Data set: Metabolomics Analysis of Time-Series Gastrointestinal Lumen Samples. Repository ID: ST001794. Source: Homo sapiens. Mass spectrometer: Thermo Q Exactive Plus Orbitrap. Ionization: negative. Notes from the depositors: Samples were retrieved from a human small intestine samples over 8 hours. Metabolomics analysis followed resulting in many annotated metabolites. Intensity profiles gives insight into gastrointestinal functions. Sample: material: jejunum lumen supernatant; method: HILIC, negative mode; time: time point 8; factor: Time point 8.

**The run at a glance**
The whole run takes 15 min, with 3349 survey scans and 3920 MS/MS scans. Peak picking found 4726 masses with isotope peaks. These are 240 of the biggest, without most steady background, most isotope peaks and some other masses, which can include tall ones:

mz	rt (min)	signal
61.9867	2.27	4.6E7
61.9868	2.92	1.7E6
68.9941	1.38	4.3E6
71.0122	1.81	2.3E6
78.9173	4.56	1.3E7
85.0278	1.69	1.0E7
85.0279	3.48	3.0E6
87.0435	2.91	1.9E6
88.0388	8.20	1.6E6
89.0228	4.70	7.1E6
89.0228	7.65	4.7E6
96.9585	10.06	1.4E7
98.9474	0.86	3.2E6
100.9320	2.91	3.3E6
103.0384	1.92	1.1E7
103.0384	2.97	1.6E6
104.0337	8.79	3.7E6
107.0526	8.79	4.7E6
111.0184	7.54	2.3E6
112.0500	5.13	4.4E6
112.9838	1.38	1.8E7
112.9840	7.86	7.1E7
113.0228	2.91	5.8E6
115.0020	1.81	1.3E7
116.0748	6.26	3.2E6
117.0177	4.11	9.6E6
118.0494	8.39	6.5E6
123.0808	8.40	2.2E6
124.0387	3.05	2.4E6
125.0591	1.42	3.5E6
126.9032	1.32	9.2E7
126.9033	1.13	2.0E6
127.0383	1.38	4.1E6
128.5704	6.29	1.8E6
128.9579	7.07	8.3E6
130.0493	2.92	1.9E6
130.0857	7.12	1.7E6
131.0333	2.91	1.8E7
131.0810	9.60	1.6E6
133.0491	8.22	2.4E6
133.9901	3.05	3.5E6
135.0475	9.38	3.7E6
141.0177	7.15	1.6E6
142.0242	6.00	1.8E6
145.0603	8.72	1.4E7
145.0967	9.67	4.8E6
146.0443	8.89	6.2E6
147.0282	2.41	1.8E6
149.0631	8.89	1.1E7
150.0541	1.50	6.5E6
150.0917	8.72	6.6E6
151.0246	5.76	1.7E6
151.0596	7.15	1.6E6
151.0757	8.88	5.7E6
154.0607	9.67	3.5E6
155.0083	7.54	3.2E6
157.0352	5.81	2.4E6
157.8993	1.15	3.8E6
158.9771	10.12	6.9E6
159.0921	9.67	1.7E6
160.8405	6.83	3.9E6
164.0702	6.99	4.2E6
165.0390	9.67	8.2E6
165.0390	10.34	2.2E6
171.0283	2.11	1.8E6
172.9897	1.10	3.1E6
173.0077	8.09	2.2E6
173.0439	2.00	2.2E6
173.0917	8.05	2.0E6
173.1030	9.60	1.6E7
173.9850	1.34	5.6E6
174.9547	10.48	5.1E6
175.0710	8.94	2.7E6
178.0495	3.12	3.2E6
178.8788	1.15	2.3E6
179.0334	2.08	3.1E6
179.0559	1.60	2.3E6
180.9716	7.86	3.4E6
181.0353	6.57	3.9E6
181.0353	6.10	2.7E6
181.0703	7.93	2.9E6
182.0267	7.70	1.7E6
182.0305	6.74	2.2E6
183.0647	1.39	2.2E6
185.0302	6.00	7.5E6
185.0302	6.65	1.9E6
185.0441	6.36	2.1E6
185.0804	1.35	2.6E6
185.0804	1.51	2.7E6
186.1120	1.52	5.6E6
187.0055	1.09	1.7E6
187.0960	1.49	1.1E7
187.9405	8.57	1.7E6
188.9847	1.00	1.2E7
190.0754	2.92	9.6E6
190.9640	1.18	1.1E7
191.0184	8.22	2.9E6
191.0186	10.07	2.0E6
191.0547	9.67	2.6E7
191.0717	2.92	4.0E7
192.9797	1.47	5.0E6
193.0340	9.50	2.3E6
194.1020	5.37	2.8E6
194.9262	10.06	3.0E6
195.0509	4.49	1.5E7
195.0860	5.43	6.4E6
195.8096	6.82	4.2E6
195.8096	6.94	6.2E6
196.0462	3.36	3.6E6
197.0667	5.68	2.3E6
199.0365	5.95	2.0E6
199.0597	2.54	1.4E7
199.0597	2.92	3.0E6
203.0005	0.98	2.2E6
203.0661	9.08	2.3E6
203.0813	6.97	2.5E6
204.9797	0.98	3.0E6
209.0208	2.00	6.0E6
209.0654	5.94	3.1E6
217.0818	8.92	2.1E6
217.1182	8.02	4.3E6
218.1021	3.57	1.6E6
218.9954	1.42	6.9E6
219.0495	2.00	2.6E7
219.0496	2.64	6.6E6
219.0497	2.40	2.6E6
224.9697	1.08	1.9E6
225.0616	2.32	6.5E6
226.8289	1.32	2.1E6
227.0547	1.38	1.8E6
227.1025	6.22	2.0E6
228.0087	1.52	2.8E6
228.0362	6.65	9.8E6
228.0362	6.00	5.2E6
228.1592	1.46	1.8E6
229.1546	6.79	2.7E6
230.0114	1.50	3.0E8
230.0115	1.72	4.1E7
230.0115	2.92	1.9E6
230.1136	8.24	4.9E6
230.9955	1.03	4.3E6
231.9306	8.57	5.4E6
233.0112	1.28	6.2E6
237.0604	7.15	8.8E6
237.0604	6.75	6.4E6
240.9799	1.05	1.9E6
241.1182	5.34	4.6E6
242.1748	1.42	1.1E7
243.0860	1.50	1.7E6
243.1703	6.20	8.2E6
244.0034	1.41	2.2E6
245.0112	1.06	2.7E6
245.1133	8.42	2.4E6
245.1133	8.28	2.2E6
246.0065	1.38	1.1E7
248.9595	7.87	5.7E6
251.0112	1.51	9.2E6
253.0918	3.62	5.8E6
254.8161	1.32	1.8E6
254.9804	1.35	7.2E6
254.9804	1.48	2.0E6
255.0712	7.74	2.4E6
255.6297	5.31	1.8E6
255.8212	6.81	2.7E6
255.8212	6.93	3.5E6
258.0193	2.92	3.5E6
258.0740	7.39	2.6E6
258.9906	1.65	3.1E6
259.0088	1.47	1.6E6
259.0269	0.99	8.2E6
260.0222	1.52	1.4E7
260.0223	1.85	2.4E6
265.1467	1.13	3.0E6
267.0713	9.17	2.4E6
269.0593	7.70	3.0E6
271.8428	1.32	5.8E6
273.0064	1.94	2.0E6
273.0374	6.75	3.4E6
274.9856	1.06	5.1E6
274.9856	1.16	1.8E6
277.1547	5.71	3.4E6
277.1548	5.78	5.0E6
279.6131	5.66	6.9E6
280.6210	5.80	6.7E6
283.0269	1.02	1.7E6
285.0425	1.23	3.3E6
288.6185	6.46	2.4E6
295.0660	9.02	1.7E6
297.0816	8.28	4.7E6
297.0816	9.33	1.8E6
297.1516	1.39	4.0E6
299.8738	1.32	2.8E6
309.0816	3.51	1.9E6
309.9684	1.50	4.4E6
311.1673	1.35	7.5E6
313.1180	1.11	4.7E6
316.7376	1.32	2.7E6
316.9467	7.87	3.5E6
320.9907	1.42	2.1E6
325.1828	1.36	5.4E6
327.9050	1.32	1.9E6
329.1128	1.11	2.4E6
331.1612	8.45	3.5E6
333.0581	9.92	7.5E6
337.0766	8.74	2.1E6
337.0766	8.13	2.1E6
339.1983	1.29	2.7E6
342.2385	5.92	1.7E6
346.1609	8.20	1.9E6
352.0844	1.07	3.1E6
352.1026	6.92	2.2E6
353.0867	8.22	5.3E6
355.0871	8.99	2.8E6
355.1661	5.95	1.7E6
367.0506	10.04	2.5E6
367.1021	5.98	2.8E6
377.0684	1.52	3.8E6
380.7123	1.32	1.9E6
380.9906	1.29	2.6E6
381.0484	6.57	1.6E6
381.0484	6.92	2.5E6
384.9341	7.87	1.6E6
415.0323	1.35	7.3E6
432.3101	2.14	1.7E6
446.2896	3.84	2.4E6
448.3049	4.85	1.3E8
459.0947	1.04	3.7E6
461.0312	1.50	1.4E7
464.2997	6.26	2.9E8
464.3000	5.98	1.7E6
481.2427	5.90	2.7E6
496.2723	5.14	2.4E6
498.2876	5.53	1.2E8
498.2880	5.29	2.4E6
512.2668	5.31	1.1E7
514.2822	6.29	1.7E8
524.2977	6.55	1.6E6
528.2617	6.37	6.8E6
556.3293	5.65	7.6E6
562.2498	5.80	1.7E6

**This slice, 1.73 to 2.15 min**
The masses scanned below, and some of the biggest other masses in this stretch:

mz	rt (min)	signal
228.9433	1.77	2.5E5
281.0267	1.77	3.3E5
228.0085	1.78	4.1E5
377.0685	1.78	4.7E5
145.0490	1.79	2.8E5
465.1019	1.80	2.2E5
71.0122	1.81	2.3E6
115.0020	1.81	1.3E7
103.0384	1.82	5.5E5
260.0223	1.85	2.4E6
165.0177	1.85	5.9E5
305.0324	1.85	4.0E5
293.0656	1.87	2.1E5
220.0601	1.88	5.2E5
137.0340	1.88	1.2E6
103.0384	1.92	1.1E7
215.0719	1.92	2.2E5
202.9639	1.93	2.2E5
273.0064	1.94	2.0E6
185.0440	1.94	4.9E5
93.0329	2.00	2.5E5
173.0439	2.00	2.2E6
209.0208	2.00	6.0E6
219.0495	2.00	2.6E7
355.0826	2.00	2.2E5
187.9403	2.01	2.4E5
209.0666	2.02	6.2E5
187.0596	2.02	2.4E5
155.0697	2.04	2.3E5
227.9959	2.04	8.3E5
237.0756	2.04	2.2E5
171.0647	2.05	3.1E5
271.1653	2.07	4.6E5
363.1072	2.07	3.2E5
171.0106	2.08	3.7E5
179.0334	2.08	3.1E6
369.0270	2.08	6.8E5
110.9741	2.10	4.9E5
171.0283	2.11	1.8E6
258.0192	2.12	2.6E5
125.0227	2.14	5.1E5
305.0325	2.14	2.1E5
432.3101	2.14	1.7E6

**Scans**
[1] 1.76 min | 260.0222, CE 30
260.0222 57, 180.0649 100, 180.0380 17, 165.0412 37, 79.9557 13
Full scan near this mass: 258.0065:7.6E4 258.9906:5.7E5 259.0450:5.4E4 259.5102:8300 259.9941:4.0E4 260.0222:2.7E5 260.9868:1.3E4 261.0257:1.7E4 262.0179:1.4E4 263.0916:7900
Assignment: C9H10NO6S-; most likely C9H11NO6S as [M-H]-. No structure assigned. (p = 0.99).
Fragment ions: 180.0649 = C9H10NO3- | 260.0222 = C9H10NO6S- (precursor)
Chance of each structure for C9H11NO6S [M-H]-: (4-acetamido-2-methoxyphenyl) hydrogen sulfate, COc1cc(NC(C)=O)ccc1OS(=O)(=O)O (33%) | other (67%)

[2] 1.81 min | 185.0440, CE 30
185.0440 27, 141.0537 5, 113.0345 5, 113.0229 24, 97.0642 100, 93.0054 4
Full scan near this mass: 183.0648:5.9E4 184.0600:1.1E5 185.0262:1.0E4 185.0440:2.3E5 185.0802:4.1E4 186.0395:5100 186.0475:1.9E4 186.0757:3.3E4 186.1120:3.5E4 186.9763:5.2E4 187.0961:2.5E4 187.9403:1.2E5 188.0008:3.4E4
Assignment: C8H9O5-; most likely C8H10O5 as [M-H]-. No structure assigned. (p = 0.85).
Fragment ions: 97.0642 = C6H9O- | 113.0229 = C5H5O3- | 141.0537 = C7H9O3- | 185.0440 = C8H9O5- (precursor)
Chance of each structure for C8H10O5 [M-H]-: 3-(2,6-dioxooxan-3-yl)propanoic acid, O=C(O)CCC1CCC(=O)OC1=O (9%) | 7-oxabicyclo[4.1.0]heptane-1,6-dicarboxylic acid, O=C(O)C12CCCCC1(C(=O)O)O2 (4%) | other (87%)

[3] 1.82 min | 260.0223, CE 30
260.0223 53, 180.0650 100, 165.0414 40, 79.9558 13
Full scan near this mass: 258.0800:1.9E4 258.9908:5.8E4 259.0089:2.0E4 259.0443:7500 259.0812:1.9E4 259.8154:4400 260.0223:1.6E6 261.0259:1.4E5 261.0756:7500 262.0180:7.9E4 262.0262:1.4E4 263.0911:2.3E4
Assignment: C9H10NO6S-; most likely C9H11NO6S as [M-H]-. No structure assigned. (p = 1.00).
Fragment ions: 180.0650 = C9H10NO3- | 260.0223 = C9H10NO6S- (precursor)
Chance of each structure for C9H11NO6S [M-H]-: (4-acetamido-2-methoxyphenyl) hydrogen sulfate, COc1cc(NC(C)=O)ccc1OS(=O)(=O)O (33%) | other (67%)

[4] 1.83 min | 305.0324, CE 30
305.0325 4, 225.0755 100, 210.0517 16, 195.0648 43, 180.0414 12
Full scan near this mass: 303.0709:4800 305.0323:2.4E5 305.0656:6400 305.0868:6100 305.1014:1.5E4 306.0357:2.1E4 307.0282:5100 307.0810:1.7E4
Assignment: Losses from the precursor: SO3 to 225.0755. Candidate ion formulas, none certain: C11H13O8S-, score 0.56; C11H15O6P2-, score 0.42. Top candidate: [M-H]- of C11H14O8S. Assuming C11H13O8S-: fragment formulas: 225.0755 C11H13O5-, 195.0648 C10H11O4-. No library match.

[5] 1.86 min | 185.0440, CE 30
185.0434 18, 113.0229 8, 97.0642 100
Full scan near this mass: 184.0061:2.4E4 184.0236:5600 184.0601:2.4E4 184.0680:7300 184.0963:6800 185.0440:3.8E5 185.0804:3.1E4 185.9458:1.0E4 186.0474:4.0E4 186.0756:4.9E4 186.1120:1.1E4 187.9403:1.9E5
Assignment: C8H9O5-; most likely C8H10O5 as [M-H]-. No structure assigned. (p = 0.85).
Fragment ions: 97.0642 = C6H9O- | 113.0229 = C5H5O3- | 185.0434 = C8H9O5- (precursor)
Chance of each structure for C8H10O5 [M-H]-: 3-(2,6-dioxooxan-3-yl)propanoic acid, O=C(O)CCC1CCC(=O)OC1=O (9%) | 7-oxabicyclo[4.1.0]heptane-1,6-dicarboxylic acid, O=C(O)C12CCCCC1(C(=O)O)O2 (4%) | other (87%)

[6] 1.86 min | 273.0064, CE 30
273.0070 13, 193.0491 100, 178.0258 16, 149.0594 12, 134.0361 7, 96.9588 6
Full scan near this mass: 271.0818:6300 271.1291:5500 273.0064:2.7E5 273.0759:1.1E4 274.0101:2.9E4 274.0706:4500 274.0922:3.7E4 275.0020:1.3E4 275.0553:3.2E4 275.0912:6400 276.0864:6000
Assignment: C10H9O7S-; most likely C10H10O7S as [M-H]-. No structure assigned. (p = 1.00). Likely class: Cinnamic acids and derivatives.
Fragment ions: 96.9588 = HO4S- | 149.0594 = C9H9O2- | 193.0491 = C10H9O4- | 273.0070 = C10H9O7S- (precursor)
Chance of each structure for C10H10O7S [M-H]-: ferulic acid 4-sulfate, COc1cc(C=CC(=O)O)ccc1OS(=O)(=O)O (48%) | Isoferulic acid 3-sulfate, COc1ccc(C=CC(=O)O)cc1OS(=O)(=O)O (9%) | other (43%)

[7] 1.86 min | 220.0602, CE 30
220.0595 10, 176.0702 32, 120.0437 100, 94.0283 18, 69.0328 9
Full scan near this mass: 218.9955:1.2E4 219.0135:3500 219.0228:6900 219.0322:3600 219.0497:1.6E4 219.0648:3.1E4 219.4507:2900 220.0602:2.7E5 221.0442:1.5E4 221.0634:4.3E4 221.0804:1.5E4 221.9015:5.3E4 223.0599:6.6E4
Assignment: Best ion formula, uncertain: C11H10NO4-. (p = 0.74).
Fragment ions: 69.0328 = C4H5O- | 94.0283 = C5H4NO- | 120.0437 = C7H6NO- | 176.0702 = C10H10NO2- | 220.0595 = C11H10NO4- (precursor)

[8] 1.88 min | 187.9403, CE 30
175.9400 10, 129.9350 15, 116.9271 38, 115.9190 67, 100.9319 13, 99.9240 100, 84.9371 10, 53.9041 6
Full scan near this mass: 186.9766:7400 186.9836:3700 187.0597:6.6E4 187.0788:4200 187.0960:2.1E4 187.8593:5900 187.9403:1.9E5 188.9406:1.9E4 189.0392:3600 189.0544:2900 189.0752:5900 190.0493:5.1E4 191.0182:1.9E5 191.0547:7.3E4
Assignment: Likely inorganic or metal-containing ion. (p = 0.80)

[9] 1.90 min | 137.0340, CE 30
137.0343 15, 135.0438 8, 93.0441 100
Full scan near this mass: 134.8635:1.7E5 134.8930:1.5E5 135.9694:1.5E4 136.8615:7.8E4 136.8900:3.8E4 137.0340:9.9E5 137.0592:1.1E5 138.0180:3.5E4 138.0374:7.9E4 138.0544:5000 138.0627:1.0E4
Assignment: Best ion formula, uncertain: C6H5N2O2-. (p = 0.51).
Fragment ions: 93.0441 = C5H5N2- | 137.0343 = C6H5N2O2- (precursor)
Chance of each structure for C6H6N2O2 [M-H]-: Urocanic acid, O=C(O)C=Cc1cnc[nH]1 (23%) | other (77%)

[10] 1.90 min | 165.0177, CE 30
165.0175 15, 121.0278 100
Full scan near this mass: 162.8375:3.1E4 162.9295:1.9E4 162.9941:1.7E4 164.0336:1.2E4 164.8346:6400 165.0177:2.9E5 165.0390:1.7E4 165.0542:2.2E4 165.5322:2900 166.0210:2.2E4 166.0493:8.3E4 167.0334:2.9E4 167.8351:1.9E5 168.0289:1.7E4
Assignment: C8H5O4-; most likely C8H6O4 as [M-H]-. No structure assigned. (p = 0.94).
Fragment ions: 121.0278 = C7H5O2- | 165.0175 = C8H5O4- (precursor)

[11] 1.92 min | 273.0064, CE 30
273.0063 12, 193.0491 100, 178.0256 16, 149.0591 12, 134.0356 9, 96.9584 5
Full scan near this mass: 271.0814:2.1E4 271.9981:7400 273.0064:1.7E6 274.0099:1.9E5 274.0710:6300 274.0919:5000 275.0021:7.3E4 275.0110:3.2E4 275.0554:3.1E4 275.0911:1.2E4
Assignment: C10H9O7S-; most likely C10H10O7S as [M-H]-. No structure assigned. (p = 1.00). Likely class: Cinnamic acids and derivatives.
Fragment ions: 96.9584 = HO4S- | 149.0591 = C9H9O2- | 193.0491 = C10H9O4- | 273.0063 = C10H9O7S- (precursor)
Chance of each structure for C10H10O7S [M-H]-: ferulic acid 4-sulfate, COc1cc(C=CC(=O)O)ccc1OS(=O)(=O)O (48%) | Isoferulic acid 3-sulfate, COc1ccc(C=CC(=O)O)cc1OS(=O)(=O)O (9%) | other (43%)

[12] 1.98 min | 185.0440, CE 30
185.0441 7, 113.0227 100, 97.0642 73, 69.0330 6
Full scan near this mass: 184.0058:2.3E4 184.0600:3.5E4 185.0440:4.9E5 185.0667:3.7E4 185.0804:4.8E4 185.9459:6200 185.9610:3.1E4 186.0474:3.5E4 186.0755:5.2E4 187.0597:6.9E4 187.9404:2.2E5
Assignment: C8H9O5-; most likely C8H10O5 as [M-H]-. No structure assigned. (p = 0.85).
Fragment ions: 69.0330 = C4H5O- | 97.0642 = C6H9O- | 113.0227 = C5H5O3- | 185.0441 = C8H9O5- (precursor)
Chance of each structure for C8H10O5 [M-H]-: 3-(2,6-dioxooxan-3-yl)propanoic acid, O=C(O)CCC1CCC(=O)OC1=O (16%) | other (84%)

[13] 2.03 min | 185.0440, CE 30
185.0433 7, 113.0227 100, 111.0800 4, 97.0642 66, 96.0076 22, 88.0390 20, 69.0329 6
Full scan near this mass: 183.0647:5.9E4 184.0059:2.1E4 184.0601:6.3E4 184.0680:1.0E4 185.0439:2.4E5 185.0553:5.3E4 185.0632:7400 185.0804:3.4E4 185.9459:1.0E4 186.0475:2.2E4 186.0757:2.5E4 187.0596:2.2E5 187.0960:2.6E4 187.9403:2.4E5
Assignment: C8H9O5-; most likely C8H10O5 as [M-H]-. No structure assigned. (p = 0.83).
Fragment ions: 69.0329 = C4H5O- | 97.0642 = C6H9O- | 113.0227 = C5H5O3- | 185.0433 = C8H9O5- (precursor)
Chance of each structure for C8H10O5 [M-H]-: 3-(2,6-dioxooxan-3-yl)propanoic acid, O=C(O)CCC1CCC(=O)OC1=O (15%) | other (85%)

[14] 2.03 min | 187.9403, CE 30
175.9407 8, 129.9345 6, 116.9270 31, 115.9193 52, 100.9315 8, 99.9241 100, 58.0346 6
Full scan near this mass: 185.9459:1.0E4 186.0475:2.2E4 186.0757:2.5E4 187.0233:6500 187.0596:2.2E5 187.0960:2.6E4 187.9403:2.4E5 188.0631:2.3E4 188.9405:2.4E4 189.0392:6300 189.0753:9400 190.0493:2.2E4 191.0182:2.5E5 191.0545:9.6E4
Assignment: Likely inorganic or metal-containing ion. (p = 0.80)

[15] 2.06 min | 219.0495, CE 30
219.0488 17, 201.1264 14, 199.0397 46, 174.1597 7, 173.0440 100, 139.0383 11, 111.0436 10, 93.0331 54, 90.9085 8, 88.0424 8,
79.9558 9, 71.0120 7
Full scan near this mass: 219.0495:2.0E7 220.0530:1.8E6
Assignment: Best ion formula, uncertain: C8H11O7-. (p = 0.60).
Fragment ions: 71.0120 = C3H3O2- | 93.0331 = C6H5O- | 111.0436 = C6H7O2- | 139.0383 = C7H7O3- | 173.0440 = C7H9O5- | 219.0488 = C8H11O7- (precursor)

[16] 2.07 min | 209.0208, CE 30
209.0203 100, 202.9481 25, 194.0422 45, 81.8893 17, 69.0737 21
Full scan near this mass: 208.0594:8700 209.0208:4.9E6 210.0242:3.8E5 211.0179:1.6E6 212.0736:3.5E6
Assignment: Comes out with scan 15, and together they fit one molecule, C7H10O5, as [M+HCOO]- there and [M+Cl]- here. That would make the ion C7H10ClO5-.

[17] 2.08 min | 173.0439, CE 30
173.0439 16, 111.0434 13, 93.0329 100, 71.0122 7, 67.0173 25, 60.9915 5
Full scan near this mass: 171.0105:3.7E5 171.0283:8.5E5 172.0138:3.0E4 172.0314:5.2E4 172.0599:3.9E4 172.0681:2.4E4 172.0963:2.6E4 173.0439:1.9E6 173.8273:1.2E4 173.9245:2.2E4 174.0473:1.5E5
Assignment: Appears at about the same time as scan 15, and together they fit one molecule, C7H10O5, as [M+HCOO]- there and [M-H]- here. So this ion is probably C7H9O5-.
Fragment ions: 60.9915 = CHO3- | 67.0173 = C4H3O- | 71.0122 = C3H3O2- | 93.0329 = C6H5O- | 111.0434 = C6H7O2- | 173.0439 = C7H9O5- (precursor)

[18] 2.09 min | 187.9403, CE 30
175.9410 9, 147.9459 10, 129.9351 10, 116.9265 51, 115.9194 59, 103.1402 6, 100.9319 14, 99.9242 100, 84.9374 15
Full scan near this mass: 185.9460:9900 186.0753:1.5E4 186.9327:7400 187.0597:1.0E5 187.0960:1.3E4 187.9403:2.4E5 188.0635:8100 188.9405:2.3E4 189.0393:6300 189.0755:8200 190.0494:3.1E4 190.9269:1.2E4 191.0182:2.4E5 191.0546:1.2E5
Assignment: Likely inorganic or metal-containing ion. (p = 0.80)

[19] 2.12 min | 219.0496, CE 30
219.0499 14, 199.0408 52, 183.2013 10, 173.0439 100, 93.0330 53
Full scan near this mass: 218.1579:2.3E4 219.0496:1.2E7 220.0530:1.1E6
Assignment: Best ion formula, uncertain: C8H11O7-. (p = 0.60).
Fragment ions: 93.0330 = C6H5O- | 173.0439 = C7H9O5- | 219.0499 = C8H11O7- (precursor)

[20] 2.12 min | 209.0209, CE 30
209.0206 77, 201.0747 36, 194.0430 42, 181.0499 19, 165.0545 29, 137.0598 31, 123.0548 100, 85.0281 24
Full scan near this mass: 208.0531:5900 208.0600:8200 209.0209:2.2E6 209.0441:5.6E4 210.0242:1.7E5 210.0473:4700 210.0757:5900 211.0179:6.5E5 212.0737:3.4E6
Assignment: Comes out with scan 15, and together they fit one molecule, C7H10O5, as [M+HCOO]- there and [M+Cl]- here. So this ion is probably C7H10ClO5-.

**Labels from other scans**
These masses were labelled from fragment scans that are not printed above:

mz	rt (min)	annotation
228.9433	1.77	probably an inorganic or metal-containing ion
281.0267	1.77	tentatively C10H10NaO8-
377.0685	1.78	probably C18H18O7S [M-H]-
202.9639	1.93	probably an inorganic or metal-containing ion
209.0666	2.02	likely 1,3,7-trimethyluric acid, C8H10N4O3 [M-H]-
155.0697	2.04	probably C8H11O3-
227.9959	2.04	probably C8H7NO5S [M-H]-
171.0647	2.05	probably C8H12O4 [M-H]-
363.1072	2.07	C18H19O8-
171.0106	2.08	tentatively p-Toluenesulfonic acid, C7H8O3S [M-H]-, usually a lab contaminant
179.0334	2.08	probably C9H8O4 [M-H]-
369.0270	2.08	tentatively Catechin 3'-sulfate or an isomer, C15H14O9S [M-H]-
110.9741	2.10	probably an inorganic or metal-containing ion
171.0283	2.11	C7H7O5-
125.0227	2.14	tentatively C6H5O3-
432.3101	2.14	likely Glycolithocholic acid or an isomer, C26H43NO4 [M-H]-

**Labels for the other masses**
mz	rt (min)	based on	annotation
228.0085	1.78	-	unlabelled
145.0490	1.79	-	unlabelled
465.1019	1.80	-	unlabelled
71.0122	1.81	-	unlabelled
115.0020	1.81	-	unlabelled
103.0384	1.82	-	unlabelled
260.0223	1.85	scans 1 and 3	probably C9H11NO6S [M-H]-
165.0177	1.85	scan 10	probably C8H6O4 [M-H]-
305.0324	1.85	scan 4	unlabelled
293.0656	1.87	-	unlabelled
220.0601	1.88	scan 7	tentatively C11H10NO4-
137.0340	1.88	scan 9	tentatively C6H5N2O2-
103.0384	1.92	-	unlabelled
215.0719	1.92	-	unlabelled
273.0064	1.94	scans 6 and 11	probably C10H10O7S [M-H]-
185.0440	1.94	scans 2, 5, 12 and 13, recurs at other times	probably C8H10O5 [M-H]- (perhaps background, or a peak's tail)
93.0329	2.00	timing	probably an in-source fragment of the molecule that gives 219.0495 (tentatively C7H10O5)
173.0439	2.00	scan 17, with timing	probably [M-H]- of the molecule that gives 219.0495 (tentatively C7H10O5)
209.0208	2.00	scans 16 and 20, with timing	probably [M+Cl]- of the molecule that gives 219.0495 (tentatively C7H10O5)
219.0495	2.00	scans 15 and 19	tentatively C8H11O7-, which with 173.0439, 209.0208 and 93.0329 fits [M+HCOO]- of C7H10O5
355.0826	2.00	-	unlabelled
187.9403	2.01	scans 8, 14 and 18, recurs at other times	probably an inorganic or metal-containing ion (perhaps background, or a peak's tail)
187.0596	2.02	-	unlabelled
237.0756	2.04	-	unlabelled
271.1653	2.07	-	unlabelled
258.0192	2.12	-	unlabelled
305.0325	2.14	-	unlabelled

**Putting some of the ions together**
- At 2.00 min, 4 masses probably come from one molecule, C7H10O5: 219.0495 [M+HCOO]-, 173.0439 [M-H]-, 209.0208 [M+Cl]- and 93.0329 fragment.